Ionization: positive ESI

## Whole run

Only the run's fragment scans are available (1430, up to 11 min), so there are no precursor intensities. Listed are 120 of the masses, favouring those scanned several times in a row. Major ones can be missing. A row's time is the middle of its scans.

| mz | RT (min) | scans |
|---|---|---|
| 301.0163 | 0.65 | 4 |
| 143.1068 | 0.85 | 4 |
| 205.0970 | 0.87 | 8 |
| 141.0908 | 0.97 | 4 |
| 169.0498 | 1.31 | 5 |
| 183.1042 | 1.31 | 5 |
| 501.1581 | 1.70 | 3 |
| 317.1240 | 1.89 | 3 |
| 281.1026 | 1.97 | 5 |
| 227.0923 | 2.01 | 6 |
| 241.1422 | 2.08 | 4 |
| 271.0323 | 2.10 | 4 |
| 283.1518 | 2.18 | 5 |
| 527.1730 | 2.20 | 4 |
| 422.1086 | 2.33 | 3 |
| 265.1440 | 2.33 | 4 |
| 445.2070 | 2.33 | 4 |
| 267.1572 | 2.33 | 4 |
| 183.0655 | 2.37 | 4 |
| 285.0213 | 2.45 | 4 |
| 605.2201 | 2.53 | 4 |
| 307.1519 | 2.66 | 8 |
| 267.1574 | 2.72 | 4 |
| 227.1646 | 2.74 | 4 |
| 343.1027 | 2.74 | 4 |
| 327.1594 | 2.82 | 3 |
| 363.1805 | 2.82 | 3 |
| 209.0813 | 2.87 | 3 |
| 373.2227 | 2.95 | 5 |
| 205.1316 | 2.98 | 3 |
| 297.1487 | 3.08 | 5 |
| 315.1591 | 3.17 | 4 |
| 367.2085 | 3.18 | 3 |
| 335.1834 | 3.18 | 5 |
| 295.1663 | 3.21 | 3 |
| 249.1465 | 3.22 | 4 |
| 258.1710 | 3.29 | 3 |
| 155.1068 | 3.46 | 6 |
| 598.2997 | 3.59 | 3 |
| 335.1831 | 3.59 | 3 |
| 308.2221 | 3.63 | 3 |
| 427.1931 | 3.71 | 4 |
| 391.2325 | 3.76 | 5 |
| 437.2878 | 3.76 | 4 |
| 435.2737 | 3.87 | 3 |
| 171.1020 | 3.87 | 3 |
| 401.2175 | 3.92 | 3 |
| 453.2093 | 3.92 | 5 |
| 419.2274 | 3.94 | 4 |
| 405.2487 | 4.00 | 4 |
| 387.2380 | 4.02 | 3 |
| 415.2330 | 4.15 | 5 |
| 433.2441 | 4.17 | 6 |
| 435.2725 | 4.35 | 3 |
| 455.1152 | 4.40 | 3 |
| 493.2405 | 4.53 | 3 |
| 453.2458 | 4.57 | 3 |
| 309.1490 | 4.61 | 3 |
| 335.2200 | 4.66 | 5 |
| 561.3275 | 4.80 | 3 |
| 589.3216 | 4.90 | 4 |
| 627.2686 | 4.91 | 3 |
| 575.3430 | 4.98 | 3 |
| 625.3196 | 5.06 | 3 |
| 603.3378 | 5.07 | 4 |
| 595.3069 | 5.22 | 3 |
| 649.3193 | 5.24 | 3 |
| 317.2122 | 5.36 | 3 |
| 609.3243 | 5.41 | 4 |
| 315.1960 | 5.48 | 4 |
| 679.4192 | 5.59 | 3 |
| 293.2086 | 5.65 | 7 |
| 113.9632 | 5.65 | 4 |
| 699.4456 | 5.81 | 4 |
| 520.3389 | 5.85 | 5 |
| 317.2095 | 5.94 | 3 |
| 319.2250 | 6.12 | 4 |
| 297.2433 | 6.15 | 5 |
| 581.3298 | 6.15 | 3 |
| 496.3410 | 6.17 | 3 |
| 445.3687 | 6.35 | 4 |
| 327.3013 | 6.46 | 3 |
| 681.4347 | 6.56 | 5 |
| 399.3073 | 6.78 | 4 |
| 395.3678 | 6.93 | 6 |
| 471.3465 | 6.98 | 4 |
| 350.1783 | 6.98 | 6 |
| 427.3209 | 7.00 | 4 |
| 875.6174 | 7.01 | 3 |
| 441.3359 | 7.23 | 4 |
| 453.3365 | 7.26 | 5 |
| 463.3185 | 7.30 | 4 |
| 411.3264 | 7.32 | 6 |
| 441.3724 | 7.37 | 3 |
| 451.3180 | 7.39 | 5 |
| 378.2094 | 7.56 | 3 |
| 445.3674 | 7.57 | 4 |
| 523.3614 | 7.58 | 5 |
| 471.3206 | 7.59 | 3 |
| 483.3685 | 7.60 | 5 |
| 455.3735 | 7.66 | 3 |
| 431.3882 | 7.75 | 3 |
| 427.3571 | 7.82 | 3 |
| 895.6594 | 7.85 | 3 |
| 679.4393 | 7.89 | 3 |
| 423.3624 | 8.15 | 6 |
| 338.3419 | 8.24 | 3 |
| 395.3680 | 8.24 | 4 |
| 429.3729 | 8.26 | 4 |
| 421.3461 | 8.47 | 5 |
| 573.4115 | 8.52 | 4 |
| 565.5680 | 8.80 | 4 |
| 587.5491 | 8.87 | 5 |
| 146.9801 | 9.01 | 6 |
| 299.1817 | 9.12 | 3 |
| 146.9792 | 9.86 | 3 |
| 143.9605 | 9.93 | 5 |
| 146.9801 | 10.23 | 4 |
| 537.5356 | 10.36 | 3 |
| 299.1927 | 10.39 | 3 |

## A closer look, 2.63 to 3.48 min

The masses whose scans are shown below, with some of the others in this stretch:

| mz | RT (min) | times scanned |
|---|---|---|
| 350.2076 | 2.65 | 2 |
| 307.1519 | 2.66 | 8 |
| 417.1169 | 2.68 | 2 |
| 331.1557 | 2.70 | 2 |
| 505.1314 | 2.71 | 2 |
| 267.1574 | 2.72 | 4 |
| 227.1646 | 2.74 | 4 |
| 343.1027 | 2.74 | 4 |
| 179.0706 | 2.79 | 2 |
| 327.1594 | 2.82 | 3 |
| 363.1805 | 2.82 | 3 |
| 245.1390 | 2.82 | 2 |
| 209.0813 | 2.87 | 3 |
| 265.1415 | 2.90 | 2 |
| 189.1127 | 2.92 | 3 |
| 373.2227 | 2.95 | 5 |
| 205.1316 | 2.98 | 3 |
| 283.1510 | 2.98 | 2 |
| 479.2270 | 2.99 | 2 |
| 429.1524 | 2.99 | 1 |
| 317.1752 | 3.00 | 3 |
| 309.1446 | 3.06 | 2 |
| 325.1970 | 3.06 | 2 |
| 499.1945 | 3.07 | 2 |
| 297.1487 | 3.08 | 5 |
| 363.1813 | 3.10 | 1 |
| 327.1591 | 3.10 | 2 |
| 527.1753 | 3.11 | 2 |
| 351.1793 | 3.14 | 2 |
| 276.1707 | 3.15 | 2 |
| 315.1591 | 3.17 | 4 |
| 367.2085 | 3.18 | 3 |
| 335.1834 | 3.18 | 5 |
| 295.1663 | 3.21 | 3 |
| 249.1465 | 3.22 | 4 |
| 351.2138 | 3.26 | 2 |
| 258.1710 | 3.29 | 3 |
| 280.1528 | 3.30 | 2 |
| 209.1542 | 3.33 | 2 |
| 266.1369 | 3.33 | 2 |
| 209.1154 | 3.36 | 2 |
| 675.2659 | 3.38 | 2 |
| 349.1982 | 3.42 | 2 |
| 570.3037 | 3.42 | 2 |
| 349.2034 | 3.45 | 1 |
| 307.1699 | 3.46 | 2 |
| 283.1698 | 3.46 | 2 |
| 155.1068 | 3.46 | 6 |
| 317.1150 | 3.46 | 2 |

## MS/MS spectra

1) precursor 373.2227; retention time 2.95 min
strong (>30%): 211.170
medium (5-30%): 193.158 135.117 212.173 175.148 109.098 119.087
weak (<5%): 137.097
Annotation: Ion formula C19H33O7+; adduct and structure open. This scan alone may not settle the call.

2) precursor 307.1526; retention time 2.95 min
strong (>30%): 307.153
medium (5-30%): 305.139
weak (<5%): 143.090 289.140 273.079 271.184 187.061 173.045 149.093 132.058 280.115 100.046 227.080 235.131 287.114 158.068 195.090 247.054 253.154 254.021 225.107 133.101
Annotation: By mass alone: 133.101 C10H13+. Formula: undetermined. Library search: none.

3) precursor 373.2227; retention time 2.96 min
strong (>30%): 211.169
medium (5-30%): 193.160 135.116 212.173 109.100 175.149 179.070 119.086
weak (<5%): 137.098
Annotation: C19H33O7+; most likely C19H32O7 as [M+H]+. No structure assigned. This scan alone may not settle the call. Estimated probability 0.86.
Peaks:
  119.086 = C9H11+
  135.116 = C10H15+
  179.070 = C10H11O3+
  211.169 = C13H23O2+ (C6H10O5 lost)

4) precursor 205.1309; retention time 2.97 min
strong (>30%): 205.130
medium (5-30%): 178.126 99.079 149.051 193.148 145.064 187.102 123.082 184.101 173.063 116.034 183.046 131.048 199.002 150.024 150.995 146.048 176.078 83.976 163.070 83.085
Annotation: Best ion formula, uncertain: C10H18N2NaO+. This scan alone may not settle the call.

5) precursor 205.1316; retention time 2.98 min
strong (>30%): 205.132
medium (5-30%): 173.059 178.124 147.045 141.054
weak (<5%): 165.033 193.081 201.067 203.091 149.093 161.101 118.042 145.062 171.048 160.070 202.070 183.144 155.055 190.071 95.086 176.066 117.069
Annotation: Ion formula C10H18N2NaO+; adduct and structure open. This scan alone may not settle the call.

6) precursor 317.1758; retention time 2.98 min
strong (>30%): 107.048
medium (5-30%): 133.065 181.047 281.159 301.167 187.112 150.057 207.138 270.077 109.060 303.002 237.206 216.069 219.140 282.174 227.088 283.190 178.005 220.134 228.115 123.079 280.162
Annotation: C19H25O4+; most likely C19H24O4 as [M+H]+. No structure assigned. This scan alone may not settle the call. Estimated probability 0.72.
Peaks:
  107.048 = C7H7O+
  133.065 = C9H9O+ (C10H16O3 lost)
  187.112 = C13H15O+ (C6H10O3 lost)
  207.138 = C13H19O2+ (C6H6O2 lost)

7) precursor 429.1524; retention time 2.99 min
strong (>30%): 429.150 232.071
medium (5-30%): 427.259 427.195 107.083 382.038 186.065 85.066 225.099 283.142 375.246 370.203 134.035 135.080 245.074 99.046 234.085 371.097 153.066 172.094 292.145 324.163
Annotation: Best ion formula, uncertain: C21H26NaO8+.

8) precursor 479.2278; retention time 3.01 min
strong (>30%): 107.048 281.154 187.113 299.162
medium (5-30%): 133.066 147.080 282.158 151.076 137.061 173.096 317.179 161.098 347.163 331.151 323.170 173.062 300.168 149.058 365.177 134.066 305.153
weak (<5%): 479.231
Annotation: C25H35O9+; most likely C25H34O9 as [M+H]+. No structure assigned. This scan alone may not settle the call. Estimated probability 0.78.
Peaks:
  107.048 = C7H7O+
  147.080 = C10H11O+
  151.076 = C9H11O2+
  173.096 = C12H13O+
  281.154 = C19H21O2+ (C6H14O7 lost)
  299.162 = C19H23O3+ (C6H12O6 lost)
  323.170 = C14H27O8+ (C11H8O lost)
  347.163 = C23H23O3+
  479.231 = C25H35O9+ precursor
Structure candidates for C25H34O9 [M+H]+, most likely first:
  OCC1OC(OC(CCc2ccc(O)cc2)CC(O)CCc2ccc(O)cc2)C(O)C(O)C1O: 0.25
  OCC1OC(OC(CCCCc2ccc(O)c(O)c2)CCc2ccc(O)cc2)C(O)C(O)C1O: 0.09
  OCC1OC(OC(CCc2ccc(O)cc2)C(O)CCCc2ccc(O)cc2)C(O)C(O)C1O: 0.03
  none of these: 0.63

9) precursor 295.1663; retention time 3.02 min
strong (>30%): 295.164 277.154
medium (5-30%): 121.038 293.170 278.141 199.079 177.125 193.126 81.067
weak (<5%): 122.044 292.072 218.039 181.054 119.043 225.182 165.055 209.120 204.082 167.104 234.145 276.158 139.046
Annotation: Best ion formula, uncertain: C15H23N2O4+. This scan alone may not settle the call.

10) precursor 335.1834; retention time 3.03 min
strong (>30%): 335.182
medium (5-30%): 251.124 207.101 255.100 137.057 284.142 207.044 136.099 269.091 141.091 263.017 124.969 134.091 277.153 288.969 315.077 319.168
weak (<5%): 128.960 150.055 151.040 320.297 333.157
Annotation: Best ion formula, uncertain: C17H28NaO5+. This scan alone may not settle the call.

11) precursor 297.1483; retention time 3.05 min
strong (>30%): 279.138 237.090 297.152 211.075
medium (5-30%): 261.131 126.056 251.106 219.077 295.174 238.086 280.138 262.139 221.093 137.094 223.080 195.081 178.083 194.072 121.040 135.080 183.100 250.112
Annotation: Precursor loses H2O to 279.138, C2H6O to 251.106. Ranked ion formulas (unconfirmed): C19H21O3+, score 0.96. Under C19H21O3+: fragments: 279.138 C19H19O2+, 251.106 C17H15O2+, 237.090 C16H13O2+, 211.075 C14H11O2+, 195.081 C14H11O+, 135.080 C9H11O+. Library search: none.

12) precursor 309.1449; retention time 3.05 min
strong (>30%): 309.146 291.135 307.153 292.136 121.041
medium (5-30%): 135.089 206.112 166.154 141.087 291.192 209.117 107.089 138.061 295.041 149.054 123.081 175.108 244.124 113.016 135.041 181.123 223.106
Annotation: By mass alone: 123.081 C8H11O+. Formula: undetermined. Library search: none.

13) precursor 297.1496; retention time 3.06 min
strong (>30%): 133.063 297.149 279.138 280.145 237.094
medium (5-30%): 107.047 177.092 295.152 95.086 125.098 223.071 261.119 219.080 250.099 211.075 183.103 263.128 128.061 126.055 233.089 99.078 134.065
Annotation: Ion formula C19H21O3+; adduct and structure open. This scan alone may not settle the call.

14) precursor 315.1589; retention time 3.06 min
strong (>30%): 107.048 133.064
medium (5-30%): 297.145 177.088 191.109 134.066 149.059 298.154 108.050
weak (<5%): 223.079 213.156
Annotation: C19H23O4+; most likely C19H22O4 as [M+H]+. No structure assigned. This scan alone may not settle the call. Estimated probability 0.75.
Peaks:
  107.048 = C7H7O+
  133.064 = C9H9O+ (C10H14O3 lost)
  149.059 = C9H9O2+ (C10H14O2 lost)

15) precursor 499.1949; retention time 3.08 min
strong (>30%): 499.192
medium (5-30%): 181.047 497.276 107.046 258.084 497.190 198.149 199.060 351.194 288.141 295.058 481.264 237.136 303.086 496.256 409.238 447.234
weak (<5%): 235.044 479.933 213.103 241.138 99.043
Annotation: Best ion formula, uncertain: C25H32NaO9+. This scan alone may not settle the call.

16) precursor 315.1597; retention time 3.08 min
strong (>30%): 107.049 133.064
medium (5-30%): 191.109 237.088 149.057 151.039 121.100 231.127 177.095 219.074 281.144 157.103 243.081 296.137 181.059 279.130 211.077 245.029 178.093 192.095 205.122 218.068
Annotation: C19H23O4+; most likely C19H22O4 as [M+H]+. No structure assigned. Estimated probability 0.83.
Peaks:
  107.049 = C7H7O+
  133.064 = C9H9O+ (C10H14O3 lost)
  151.039 = C8H7O3+ (C11H16O lost)
  205.122 = C13H17O2+ (C6H6O2 lost)

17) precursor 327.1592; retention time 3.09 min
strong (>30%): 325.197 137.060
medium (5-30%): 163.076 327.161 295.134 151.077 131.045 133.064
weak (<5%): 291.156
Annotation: Ion formula C20H23O4+; adduct and structure open. This scan alone may not settle the call.

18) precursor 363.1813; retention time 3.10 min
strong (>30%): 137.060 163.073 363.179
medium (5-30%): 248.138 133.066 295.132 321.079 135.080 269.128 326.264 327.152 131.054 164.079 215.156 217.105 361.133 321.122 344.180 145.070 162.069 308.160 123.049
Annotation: Best ion formula, uncertain: C20H27O6+.

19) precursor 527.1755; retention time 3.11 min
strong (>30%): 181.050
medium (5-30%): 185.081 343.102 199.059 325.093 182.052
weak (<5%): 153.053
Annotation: C24H31O13+; most likely C24H30O13 as [M+H]+. No structure assigned. This scan alone may not settle the call. Estimated probability 0.78.
Peaks:
  181.050 = C9H9O4+
  185.081 = C9H13O4+
  343.102 = C15H19O9+ (C9H12O4 lost)
Structure candidates for C24H30O13 [M+H]+, most likely first:
  COc1cc(C(=O)OCC2OC(Oc3cc(OC)c(OC)c(OC)c3)C(O)C(O)C2O)cc(OC)c1O: 0.19
  COc1cc(OC)c(OC2OC(COC(=O)c3cc(OC)c(O)c(OC)c3)C(O)C(O)C2O)c(OC)c1 (in silico): 0.03
  none of these: 0.78

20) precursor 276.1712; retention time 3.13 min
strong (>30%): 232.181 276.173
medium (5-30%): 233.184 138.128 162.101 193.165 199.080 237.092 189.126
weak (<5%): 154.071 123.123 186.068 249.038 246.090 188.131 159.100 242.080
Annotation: Best ion formula, uncertain: C15H22N3O2+. This scan alone may not settle the call. Estimated probability 0.72.
Peaks:
  138.128 = C9H16N+ (C6H6N2O2 lost)
  189.126 = C13H17O+ (C2H5N3O lost)
  232.181 = C14H22N3+ (CO2 lost)
  276.173 = C15H22N3O2+ precursor

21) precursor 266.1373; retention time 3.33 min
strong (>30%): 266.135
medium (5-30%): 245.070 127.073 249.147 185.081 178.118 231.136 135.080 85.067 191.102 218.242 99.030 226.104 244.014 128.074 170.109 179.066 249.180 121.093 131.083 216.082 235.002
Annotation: Best ion formula, uncertain: C12H21NNaO4+. This ion alone may not settle the call.

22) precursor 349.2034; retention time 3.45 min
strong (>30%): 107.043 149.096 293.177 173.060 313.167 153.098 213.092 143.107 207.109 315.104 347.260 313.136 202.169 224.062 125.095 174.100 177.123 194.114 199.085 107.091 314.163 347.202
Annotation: By mass alone: 149.096 C10H13O+. Formula: undetermined. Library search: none.

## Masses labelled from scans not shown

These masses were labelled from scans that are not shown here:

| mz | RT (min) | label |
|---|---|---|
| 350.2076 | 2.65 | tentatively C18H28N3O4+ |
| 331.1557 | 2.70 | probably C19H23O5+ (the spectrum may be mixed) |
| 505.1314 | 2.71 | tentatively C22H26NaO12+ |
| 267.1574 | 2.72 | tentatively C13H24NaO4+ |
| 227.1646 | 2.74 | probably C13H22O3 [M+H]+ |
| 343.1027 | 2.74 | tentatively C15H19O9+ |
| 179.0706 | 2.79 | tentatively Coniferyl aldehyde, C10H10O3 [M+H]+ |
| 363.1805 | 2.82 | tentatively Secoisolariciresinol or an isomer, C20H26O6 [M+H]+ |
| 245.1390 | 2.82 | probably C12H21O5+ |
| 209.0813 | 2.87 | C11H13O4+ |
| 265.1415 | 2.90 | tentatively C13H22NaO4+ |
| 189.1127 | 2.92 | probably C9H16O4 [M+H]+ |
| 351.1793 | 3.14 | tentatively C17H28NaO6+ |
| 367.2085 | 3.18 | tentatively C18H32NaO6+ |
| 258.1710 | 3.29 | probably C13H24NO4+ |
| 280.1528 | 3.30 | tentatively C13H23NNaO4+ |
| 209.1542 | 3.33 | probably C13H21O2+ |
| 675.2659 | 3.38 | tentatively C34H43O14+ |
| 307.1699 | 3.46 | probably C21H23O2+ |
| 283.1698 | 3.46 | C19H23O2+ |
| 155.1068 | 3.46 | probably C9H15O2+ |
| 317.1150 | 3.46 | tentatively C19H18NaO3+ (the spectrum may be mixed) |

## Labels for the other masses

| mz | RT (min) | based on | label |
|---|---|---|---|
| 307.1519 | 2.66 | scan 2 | unlabelled |
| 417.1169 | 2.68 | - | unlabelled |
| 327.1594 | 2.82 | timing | probably [M+H-2H2O]+ of the molecule that gives 363.1805 (tentatively Secoisolariciresinol or an isomer) |
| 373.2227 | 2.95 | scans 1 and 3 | probably C19H32O7 [M+H]+ |
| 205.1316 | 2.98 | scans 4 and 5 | tentatively C10H18N2NaO+ |
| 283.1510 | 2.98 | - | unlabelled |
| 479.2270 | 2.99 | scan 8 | probably C25H34O9 [M+H]+ |
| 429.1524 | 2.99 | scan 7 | tentatively C21H26NaO8+ |
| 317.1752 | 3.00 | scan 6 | probably C19H24O4 [M+H]+ |
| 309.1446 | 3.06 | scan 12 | unlabelled |
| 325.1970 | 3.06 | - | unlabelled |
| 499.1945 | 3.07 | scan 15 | tentatively C25H32NaO9+ |
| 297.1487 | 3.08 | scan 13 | probably C19H21O3+ |
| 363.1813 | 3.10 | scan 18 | tentatively C20H27O6+ |
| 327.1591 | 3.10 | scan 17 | probably C20H23O4+ |
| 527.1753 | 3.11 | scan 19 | probably C24H30O13 [M+H]+ |
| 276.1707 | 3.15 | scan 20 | tentatively C15H22N3O2+ |
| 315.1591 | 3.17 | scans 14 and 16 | probably C19H22O4 [M+H]+ |
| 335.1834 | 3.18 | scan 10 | tentatively C17H28NaO5+ |
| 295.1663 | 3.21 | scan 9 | tentatively C15H23N2O4+ |
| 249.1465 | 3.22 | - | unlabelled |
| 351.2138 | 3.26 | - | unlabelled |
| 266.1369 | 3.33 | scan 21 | tentatively C12H21NNaO4+ |
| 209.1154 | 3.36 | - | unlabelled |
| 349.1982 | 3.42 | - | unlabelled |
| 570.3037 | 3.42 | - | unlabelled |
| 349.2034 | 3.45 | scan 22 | unlabelled |

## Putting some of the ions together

- At 2.82 min, 2 masses probably come from one molecule, tentatively Secoisolariciresinol or an isomer (C20H26O6): 363.1805 [M+H]+ and 327.1594 [M+H-2H2O]+.